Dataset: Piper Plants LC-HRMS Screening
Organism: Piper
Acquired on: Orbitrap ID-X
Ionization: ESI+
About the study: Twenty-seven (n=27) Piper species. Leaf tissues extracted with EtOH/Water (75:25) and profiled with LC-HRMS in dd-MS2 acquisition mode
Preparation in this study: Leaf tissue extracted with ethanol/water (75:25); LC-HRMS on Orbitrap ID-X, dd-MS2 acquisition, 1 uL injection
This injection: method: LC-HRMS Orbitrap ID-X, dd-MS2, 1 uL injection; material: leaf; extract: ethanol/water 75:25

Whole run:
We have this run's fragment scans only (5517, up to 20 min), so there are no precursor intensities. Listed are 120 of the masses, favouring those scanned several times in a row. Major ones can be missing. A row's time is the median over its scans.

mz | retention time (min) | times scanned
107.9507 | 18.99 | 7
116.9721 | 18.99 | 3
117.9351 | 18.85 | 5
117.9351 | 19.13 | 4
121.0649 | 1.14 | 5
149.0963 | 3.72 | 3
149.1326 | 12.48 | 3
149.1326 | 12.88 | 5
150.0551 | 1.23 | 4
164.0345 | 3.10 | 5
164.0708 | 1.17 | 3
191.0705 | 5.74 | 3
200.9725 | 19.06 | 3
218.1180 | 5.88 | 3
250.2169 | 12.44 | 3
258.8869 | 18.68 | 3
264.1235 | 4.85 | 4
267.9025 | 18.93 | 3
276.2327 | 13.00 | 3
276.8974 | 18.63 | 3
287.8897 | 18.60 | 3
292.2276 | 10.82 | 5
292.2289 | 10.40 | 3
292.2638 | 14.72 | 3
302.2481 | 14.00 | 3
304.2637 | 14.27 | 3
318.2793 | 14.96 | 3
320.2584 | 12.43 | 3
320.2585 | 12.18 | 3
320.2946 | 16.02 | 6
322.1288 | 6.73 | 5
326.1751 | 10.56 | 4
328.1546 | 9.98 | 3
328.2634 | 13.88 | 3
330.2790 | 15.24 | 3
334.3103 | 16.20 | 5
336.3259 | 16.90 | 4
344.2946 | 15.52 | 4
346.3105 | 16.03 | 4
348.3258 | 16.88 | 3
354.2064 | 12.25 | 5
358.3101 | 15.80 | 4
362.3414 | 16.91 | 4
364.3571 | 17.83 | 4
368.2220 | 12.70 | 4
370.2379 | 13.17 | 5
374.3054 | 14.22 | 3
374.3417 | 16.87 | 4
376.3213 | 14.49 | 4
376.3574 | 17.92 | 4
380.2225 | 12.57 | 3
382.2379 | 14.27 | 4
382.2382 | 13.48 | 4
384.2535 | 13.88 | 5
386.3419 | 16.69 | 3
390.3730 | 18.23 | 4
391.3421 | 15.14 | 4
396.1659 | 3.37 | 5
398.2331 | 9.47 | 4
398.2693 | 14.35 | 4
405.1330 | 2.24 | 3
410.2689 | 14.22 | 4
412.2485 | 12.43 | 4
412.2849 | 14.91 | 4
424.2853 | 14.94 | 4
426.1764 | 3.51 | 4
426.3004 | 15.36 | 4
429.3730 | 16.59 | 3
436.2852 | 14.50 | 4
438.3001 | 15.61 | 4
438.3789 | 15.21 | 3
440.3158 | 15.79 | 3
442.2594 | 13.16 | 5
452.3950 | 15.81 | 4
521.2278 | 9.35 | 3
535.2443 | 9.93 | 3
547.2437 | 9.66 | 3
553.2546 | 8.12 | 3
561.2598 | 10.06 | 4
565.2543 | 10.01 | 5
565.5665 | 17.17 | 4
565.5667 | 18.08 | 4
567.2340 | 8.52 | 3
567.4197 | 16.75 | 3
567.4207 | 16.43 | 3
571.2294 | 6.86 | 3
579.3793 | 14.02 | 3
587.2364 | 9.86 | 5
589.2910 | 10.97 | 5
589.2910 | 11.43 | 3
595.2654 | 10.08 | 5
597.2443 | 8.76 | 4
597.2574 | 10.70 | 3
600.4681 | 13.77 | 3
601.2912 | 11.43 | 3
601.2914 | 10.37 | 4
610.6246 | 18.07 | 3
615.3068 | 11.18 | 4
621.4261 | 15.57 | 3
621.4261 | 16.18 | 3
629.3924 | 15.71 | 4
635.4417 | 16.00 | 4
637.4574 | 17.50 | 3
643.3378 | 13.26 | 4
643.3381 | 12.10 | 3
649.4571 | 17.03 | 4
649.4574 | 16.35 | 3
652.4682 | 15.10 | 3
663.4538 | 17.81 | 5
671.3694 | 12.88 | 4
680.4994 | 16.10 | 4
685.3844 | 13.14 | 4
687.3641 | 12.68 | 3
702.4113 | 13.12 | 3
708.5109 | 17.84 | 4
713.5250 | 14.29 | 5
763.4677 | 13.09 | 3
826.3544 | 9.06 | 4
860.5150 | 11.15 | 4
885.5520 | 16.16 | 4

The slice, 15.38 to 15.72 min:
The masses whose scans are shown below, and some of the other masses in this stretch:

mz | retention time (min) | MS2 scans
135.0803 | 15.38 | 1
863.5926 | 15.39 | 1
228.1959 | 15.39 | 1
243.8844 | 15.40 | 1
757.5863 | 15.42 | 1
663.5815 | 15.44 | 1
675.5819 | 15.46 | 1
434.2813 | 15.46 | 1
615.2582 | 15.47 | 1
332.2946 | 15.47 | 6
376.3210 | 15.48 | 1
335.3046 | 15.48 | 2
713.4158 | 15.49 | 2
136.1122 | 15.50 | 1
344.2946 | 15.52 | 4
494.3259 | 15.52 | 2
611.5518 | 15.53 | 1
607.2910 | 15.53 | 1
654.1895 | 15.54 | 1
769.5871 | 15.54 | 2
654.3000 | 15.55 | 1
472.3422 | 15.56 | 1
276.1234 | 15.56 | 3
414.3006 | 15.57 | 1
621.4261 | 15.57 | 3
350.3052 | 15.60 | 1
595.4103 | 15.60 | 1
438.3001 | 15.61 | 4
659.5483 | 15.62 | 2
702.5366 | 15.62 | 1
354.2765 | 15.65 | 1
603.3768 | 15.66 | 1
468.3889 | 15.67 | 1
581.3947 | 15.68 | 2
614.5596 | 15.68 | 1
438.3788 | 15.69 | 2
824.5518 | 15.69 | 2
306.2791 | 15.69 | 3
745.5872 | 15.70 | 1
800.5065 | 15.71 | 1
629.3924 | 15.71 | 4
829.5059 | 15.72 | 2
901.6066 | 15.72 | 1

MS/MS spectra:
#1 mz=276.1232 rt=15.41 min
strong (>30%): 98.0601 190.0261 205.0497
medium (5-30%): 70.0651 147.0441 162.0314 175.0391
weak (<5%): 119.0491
Composition C15H18NO4+; not identified further. Estimated probability 1.00.
Peak formulas, by exact mass: 70.0651 C4H8N+; 98.0601 C5H8NO+ loss of C10H10O3; 147.0441 C9H7O2+ loss of C6H11NO2; 175.0391 C10H7O3+ loss of C5H11NO; 190.0261 C10H6O4+•; 205.0497 C11H9O4+ loss of C4H9N

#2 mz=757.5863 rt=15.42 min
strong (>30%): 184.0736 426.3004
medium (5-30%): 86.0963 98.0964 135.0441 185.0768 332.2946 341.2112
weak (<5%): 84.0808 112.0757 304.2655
C42H82N2O7P+; most likely C42H78NO7P as [M+NH4]+. No structure assigned. Estimated probability 0.81. Likely class: Glycerophospholipids.
Peak formulas, by exact mass: 84.0808 C5H10N+; 86.0963 C5H12N+; 98.0964 C6H12N+; 112.0757 C6H10NO+; 135.0441 C8H7O2+; 184.0736 C5H15NO4P+; 332.2946 C22H38NO+; 341.2112 C22H29O3+; 426.3004 C23H43N2O3P+•

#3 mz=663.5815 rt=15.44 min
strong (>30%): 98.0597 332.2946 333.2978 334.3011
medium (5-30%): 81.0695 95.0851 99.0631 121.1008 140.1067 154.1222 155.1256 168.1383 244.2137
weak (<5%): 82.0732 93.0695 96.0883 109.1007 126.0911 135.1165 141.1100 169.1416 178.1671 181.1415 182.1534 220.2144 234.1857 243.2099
Tentative composition C44H75N2O2+. This ion alone may not settle the call.

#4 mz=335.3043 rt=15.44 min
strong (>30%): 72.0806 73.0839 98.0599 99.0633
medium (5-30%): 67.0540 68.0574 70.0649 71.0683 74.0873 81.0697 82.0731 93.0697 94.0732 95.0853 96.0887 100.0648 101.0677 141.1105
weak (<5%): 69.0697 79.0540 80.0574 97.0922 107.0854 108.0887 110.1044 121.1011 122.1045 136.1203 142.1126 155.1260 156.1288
Small ions: 98.0599 C5H8NO+, 95.0853 C7H11+, 93.0697 C7H9+, 81.0697 C6H9+, 72.0806 C4H10N+, 70.0649 C4H8N+, 67.0540 C5H7+. Commonly read as 70.0649 (proline immonium), though other structures fit.

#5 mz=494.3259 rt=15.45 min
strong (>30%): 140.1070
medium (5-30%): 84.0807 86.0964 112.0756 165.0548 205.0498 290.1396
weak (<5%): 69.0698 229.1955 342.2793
Small ions: 140.1070 C8H14NO+, 112.0756 C6H10NO+, 86.0964 C5H12N+, 84.0807 C5H10N+. Formula candidates: C31H44NO4+, score 0.44; C24H49NO7P+, score 0.10.

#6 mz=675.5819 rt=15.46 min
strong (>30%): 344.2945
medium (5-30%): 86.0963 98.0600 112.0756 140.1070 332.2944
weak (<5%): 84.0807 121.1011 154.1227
Small ions: 140.1070 C8H14NO+, 112.0756 C6H10NO+, 98.0600 C5H8NO+, 86.0963 C5H12N+. Formula candidates: C45H75N2O2+, score 0.36.

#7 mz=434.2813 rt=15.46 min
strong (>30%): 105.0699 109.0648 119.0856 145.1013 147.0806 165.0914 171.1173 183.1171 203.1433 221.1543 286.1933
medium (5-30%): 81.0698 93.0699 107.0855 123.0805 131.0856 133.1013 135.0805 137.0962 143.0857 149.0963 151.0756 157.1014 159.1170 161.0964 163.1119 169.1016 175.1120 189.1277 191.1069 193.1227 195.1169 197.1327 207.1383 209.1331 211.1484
Small ions: 171.1173 C13H15+, 169.1016 C13H13+, 165.0914 C10H13O2+, 163.1119 C11H15O+, 159.1170 C12H15+, 157.1014 C12H13+, 151.0756 C9H11O2+, 149.0963 C10H13O+, 145.1013 C11H13+, 143.0857 C11H11+, 137.0962 C9H13O+, 135.0805 C9H11O+, 133.1013 C10H13+, 131.0856 C10H11+, 123.0805 C8H11O+, 119.0856 C9H11+, 109.0648 C7H9O+, 107.0855 C8H11+, 105.0699 C8H9+, 93.0699 C7H9+, 81.0698 C6H9+. Formula candidates: C27H36N3O2+, score 0.23.

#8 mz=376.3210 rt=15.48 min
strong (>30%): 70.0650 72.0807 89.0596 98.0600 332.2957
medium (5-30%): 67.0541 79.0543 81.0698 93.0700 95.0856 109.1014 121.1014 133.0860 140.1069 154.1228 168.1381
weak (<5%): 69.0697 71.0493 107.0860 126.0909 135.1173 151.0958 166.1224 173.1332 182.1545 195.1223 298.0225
Composition C24H42NO2+; not identified further. Estimated probability 0.99.
Peak formulas, by exact mass: 67.0541 C5H7+; 69.0697 C5H9+; 70.0650 C4H8N+; 71.0493 C4H7O+; 72.0807 C4H10N+; 79.0543 C6H7+; 81.0698 C6H9+; 93.0700 C7H9+; 95.0856 C7H11+; 98.0600 C5H8NO+; 107.0860 C8H11+; 109.1014 C8H13+; 121.1014 C9H13+; 135.1173 C10H15+; 140.1069 C8H14NO+; 154.1228 C9H16NO+; 168.1381 C10H18NO+; 332.2957 C22H38NO+ loss of C2H4O

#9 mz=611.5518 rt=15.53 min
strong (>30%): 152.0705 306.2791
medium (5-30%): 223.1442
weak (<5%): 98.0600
Tentative composition C40H71N2O2+. Estimated probability 0.51.
Peak formulas, by exact mass: 98.0600 C5H8NO+; 152.0705 C8H10NO2+; 223.1442 C12H19N2O2+; 306.2791 C20H36NO+

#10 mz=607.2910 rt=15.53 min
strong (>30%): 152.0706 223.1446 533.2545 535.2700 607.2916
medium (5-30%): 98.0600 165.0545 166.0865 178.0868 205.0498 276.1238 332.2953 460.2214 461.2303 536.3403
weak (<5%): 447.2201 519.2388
Small ions: 166.0865 C9H12NO2+, 152.0706 C8H10NO2+, 98.0600 C5H8NO+.

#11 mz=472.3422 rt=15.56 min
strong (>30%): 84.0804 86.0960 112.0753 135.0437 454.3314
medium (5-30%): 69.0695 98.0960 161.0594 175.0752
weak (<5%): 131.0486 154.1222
Composition C29H46NO4+; not identified further. Estimated probability 0.99. Likely class: Benzodioxoles.
Peak formulas, by exact mass: 69.0695 C5H9+; 84.0804 C5H10N+; 86.0960 C5H12N+; 98.0960 C6H12N+; 112.0753 C6H10NO+; 135.0437 C8H7O2+; 154.1222 C9H16NO+; 161.0594 C10H9O2+; 175.0752 C11H11O2+; 454.3314 C29H44NO3+ loss of H2O

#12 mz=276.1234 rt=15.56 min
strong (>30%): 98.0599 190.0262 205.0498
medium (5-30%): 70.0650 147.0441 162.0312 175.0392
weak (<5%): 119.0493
Composition C15H18NO4+; not identified further. Estimated probability 1.00.
Peak formulas, by exact mass: 70.0650 C4H8N+; 98.0599 C5H8NO+ loss of C10H10O3; 147.0441 C9H7O2+ loss of C6H11NO2; 175.0392 C10H7O3+ loss of C5H11NO; 190.0262 C10H6O4+•; 205.0498 C11H9O4+ loss of C4H9N

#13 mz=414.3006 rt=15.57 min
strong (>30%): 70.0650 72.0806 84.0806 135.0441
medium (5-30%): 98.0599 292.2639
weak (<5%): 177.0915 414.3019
Composition C26H40NO3+; not identified further. Estimated probability 1.00. Likely class: Benzodioxoles.
Peak formulas, by exact mass: 70.0650 C4H8N+; 72.0806 C4H10N+; 84.0806 C5H10N+; 98.0599 C5H8NO+; 135.0441 C8H7O2+; 292.2639 C19H34NO+ loss of C7H6O2; 414.3019 C26H40NO3+ (precursor)

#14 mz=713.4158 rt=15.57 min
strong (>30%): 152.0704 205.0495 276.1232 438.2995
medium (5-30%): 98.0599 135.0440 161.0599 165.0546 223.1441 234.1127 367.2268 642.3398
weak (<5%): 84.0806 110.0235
Small ions: 152.0704 C8H10NO2+, 98.0599 C5H8NO+. Formula candidates: C43H57N2O7+, score 0.10.

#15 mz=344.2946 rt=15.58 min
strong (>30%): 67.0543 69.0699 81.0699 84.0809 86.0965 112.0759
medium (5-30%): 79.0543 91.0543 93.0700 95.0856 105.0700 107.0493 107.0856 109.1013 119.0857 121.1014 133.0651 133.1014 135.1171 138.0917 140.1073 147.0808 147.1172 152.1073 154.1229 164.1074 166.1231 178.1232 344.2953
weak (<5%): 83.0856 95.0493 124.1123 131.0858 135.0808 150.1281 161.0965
Tentatively the lipid FA 18:4 amide of piperidine (C23H37NO, [M+H]+). Estimated probability 0.56.
Peak formulas, by exact mass: 67.0543 C5H7+; 69.0699 C5H9+; 79.0543 C6H7+; 81.0699 C6H9+; 83.0856 C6H11+; 84.0809 C5H10N+; 86.0965 C5H12N+; 91.0543 C7H7+; 93.0700 C7H9+; 95.0493 C6H7O+; 95.0856 C7H11+; 105.0700 C8H9+; 107.0493 C7H7O+; 107.0856 C8H11+; 109.1013 C8H13+; 112.0759 C6H10NO+; 119.0857 C9H11+; 121.1014 C9H13+; 124.1123 C8H14N+; 131.0858 C10H11+; 133.0651 C9H9O+; 133.1014 C10H13+; 135.0808 C9H11O+; 135.1171 C10H15+; 138.0917 C8H12NO+; 140.1073 C8H14NO+; 147.0808 C10H11O+ loss of C13H27N; 147.1172 C11H15+ loss of C12H23NO; 150.1281 C10H16N+ loss of C13H22O; 152.1073 C9H14NO+ loss of C14H24; 154.1229 C9H16NO+ loss of C14H22; 161.0965 C11H13O+ loss of C12H25N; 164.1074 C10H14NO+ loss of C13H24; 166.1231 C10H16NO+ loss of C13H22; 178.1232 C11H16NO+ loss of C12H22; 344.2953 C23H38NO+ (precursor)

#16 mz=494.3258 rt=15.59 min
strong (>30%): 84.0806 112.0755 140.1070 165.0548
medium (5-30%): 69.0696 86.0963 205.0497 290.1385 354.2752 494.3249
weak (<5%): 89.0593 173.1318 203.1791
C29H45NNaO4+; most likely C29H45NO4 as [M+Na]+. No structure assigned. Estimated probability 0.88. Likely class: Benzodioxoles. This ion alone may not settle the call.
Peak formulas, by exact mass: 69.0696 C5H9+; 84.0806 C5H10N+; 86.0963 C5H12N+; 112.0755 C6H10NO+; 140.1070 C8H14NO+; 165.0548 C9H9O3+; 173.1318 C13H17+; 205.0497 C11H9O4+; 290.1385 C16H20NO4+; 354.2752 C22H37NNaO+ loss of C7H8O3; 494.3249 C29H45NNaO4+ (precursor)

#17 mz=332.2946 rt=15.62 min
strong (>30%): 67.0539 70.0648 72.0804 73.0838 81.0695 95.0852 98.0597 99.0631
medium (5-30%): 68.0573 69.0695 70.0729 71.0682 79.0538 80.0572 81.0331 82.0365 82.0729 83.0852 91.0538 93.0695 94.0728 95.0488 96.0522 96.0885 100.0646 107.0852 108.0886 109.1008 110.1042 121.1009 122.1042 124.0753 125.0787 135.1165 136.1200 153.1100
C22H38NO+; most likely C22H37NO as [M+H]+. No structure assigned. Estimated probability 0.87.
Peak formulas, by exact mass: 67.0539 C5H7+; 69.0695 C5H9+; 70.0648 C4H8N+; 72.0804 C4H10N+; 79.0538 C6H7+; 81.0331 C5H5O+; 81.0695 C6H9+; 83.0852 C6H11+; 91.0538 C7H7+; 93.0695 C7H9+; 95.0488 C6H7O+; 95.0852 C7H11+; 98.0597 C5H8NO+; 107.0852 C8H11+; 109.1008 C8H13+; 121.1009 C9H13+; 124.0753 C7H10NO+; 135.1165 C10H15+ loss of C12H23NO

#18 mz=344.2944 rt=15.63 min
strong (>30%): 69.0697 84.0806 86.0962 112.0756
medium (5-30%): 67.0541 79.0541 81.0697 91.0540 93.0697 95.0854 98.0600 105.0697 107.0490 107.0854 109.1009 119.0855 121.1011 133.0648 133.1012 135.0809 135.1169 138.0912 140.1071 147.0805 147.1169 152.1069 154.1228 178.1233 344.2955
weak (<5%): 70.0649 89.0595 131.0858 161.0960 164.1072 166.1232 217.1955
Tentatively the lipid FA 18:4 amide of piperidine (C23H37NO, [M+H]+). Estimated probability 0.56.
Peak formulas, by exact mass: 67.0541 C5H7+; 69.0697 C5H9+; 70.0649 C4H8N+; 79.0541 C6H7+; 81.0697 C6H9+; 84.0806 C5H10N+; 86.0962 C5H12N+; 91.0540 C7H7+; 93.0697 C7H9+; 95.0854 C7H11+; 98.0600 C5H8NO+; 105.0697 C8H9+; 107.0490 C7H7O+; 107.0854 C8H11+; 109.1009 C8H13+; 112.0756 C6H10NO+; 119.0855 C9H11+; 121.1011 C9H13+; 131.0858 C10H11+; 133.0648 C9H9O+; 133.1012 C10H13+; 135.0809 C9H11O+; 135.1169 C10H15+; 138.0912 C8H12NO+; 140.1071 C8H14NO+; 147.0805 C10H11O+ loss of C13H27N; 147.1169 C11H15+ loss of C12H23NO; 152.1069 C9H14NO+ loss of C14H24; 154.1228 C9H16NO+ loss of C14H22; 161.0960 C11H13O+ loss of C12H25N; 164.1072 C10H14NO+ loss of C13H24; 166.1232 C10H16NO+ loss of C13H22; 178.1233 C11H16NO+ loss of C12H22; 217.1955 C16H25+ loss of C7H13NO; 344.2955 C23H38NO+ (precursor)

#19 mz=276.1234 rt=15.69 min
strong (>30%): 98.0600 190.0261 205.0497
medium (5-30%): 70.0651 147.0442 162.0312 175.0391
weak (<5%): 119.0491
Composition C15H18NO4+; not identified further. Possibly formed in the source. Estimated probability 1.00.
Peak formulas, by exact mass: 70.0651 C4H8N+; 98.0600 C5H8NO+ loss of C10H10O3; 119.0491 C8H7O+ loss of C7H11NO3; 147.0442 C9H7O2+ loss of C6H11NO2; 175.0391 C10H7O3+ loss of C5H11NO; 190.0261 C10H6O4+•; 205.0497 C11H9O4+ loss of C4H9N

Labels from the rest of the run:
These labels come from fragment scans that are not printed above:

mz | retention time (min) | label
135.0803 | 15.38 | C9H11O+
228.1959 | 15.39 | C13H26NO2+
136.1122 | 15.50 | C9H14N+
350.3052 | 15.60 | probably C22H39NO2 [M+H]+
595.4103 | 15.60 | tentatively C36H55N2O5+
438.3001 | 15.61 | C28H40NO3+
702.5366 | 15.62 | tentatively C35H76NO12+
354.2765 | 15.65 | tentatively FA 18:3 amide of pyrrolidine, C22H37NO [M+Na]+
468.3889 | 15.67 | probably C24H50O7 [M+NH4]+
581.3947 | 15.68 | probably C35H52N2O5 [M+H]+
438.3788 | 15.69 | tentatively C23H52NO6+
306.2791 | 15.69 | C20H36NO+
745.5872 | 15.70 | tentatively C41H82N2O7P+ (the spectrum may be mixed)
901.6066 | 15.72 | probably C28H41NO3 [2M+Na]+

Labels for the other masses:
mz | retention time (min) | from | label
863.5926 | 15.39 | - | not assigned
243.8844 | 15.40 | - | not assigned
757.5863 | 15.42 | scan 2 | probably C42H78NO7P [M+NH4]+
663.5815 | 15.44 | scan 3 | tentatively C44H75N2O2+
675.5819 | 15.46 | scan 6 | not assigned
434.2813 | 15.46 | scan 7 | not assigned
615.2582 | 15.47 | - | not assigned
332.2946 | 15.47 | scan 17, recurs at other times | probably C22H37NO [M+H]+ (perhaps background, or a peak's tail)
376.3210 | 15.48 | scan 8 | C24H42NO2+
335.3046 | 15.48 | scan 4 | not assigned
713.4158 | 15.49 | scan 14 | not assigned
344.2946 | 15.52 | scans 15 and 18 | tentatively FA 18:4 amide of piperidine, C23H37NO [M+H]+
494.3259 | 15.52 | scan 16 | probably C29H45NO4 [M+Na]+
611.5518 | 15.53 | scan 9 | tentatively C40H71N2O2+
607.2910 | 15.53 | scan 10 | not assigned
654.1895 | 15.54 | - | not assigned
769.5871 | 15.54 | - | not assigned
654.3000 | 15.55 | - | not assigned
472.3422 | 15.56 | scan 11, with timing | probably [M+H]+ of the molecule that gives 494.3259 (C29H45NO4)
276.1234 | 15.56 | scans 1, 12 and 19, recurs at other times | C15H18NO4+ (perhaps background, or a peak's tail)
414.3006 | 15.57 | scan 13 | C26H40NO3+
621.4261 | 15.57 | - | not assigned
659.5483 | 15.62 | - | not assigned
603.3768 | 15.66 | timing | probably [M+Na]+ of the molecule that gives 581.3947 (C35H52N2O5)
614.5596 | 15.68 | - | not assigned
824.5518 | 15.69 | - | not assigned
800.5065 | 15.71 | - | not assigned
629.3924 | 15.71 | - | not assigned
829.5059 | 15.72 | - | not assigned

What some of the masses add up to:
- At 15.52 min, 2 masses probably come from one molecule, C29H45NO4: 494.3259 [M+Na]+ and 472.3422 [M+H]+.
- At 15.68 min, 2 masses probably come from one molecule, C35H52N2O5: 581.3947 [M+H]+ and 603.3768 [M+Na]+.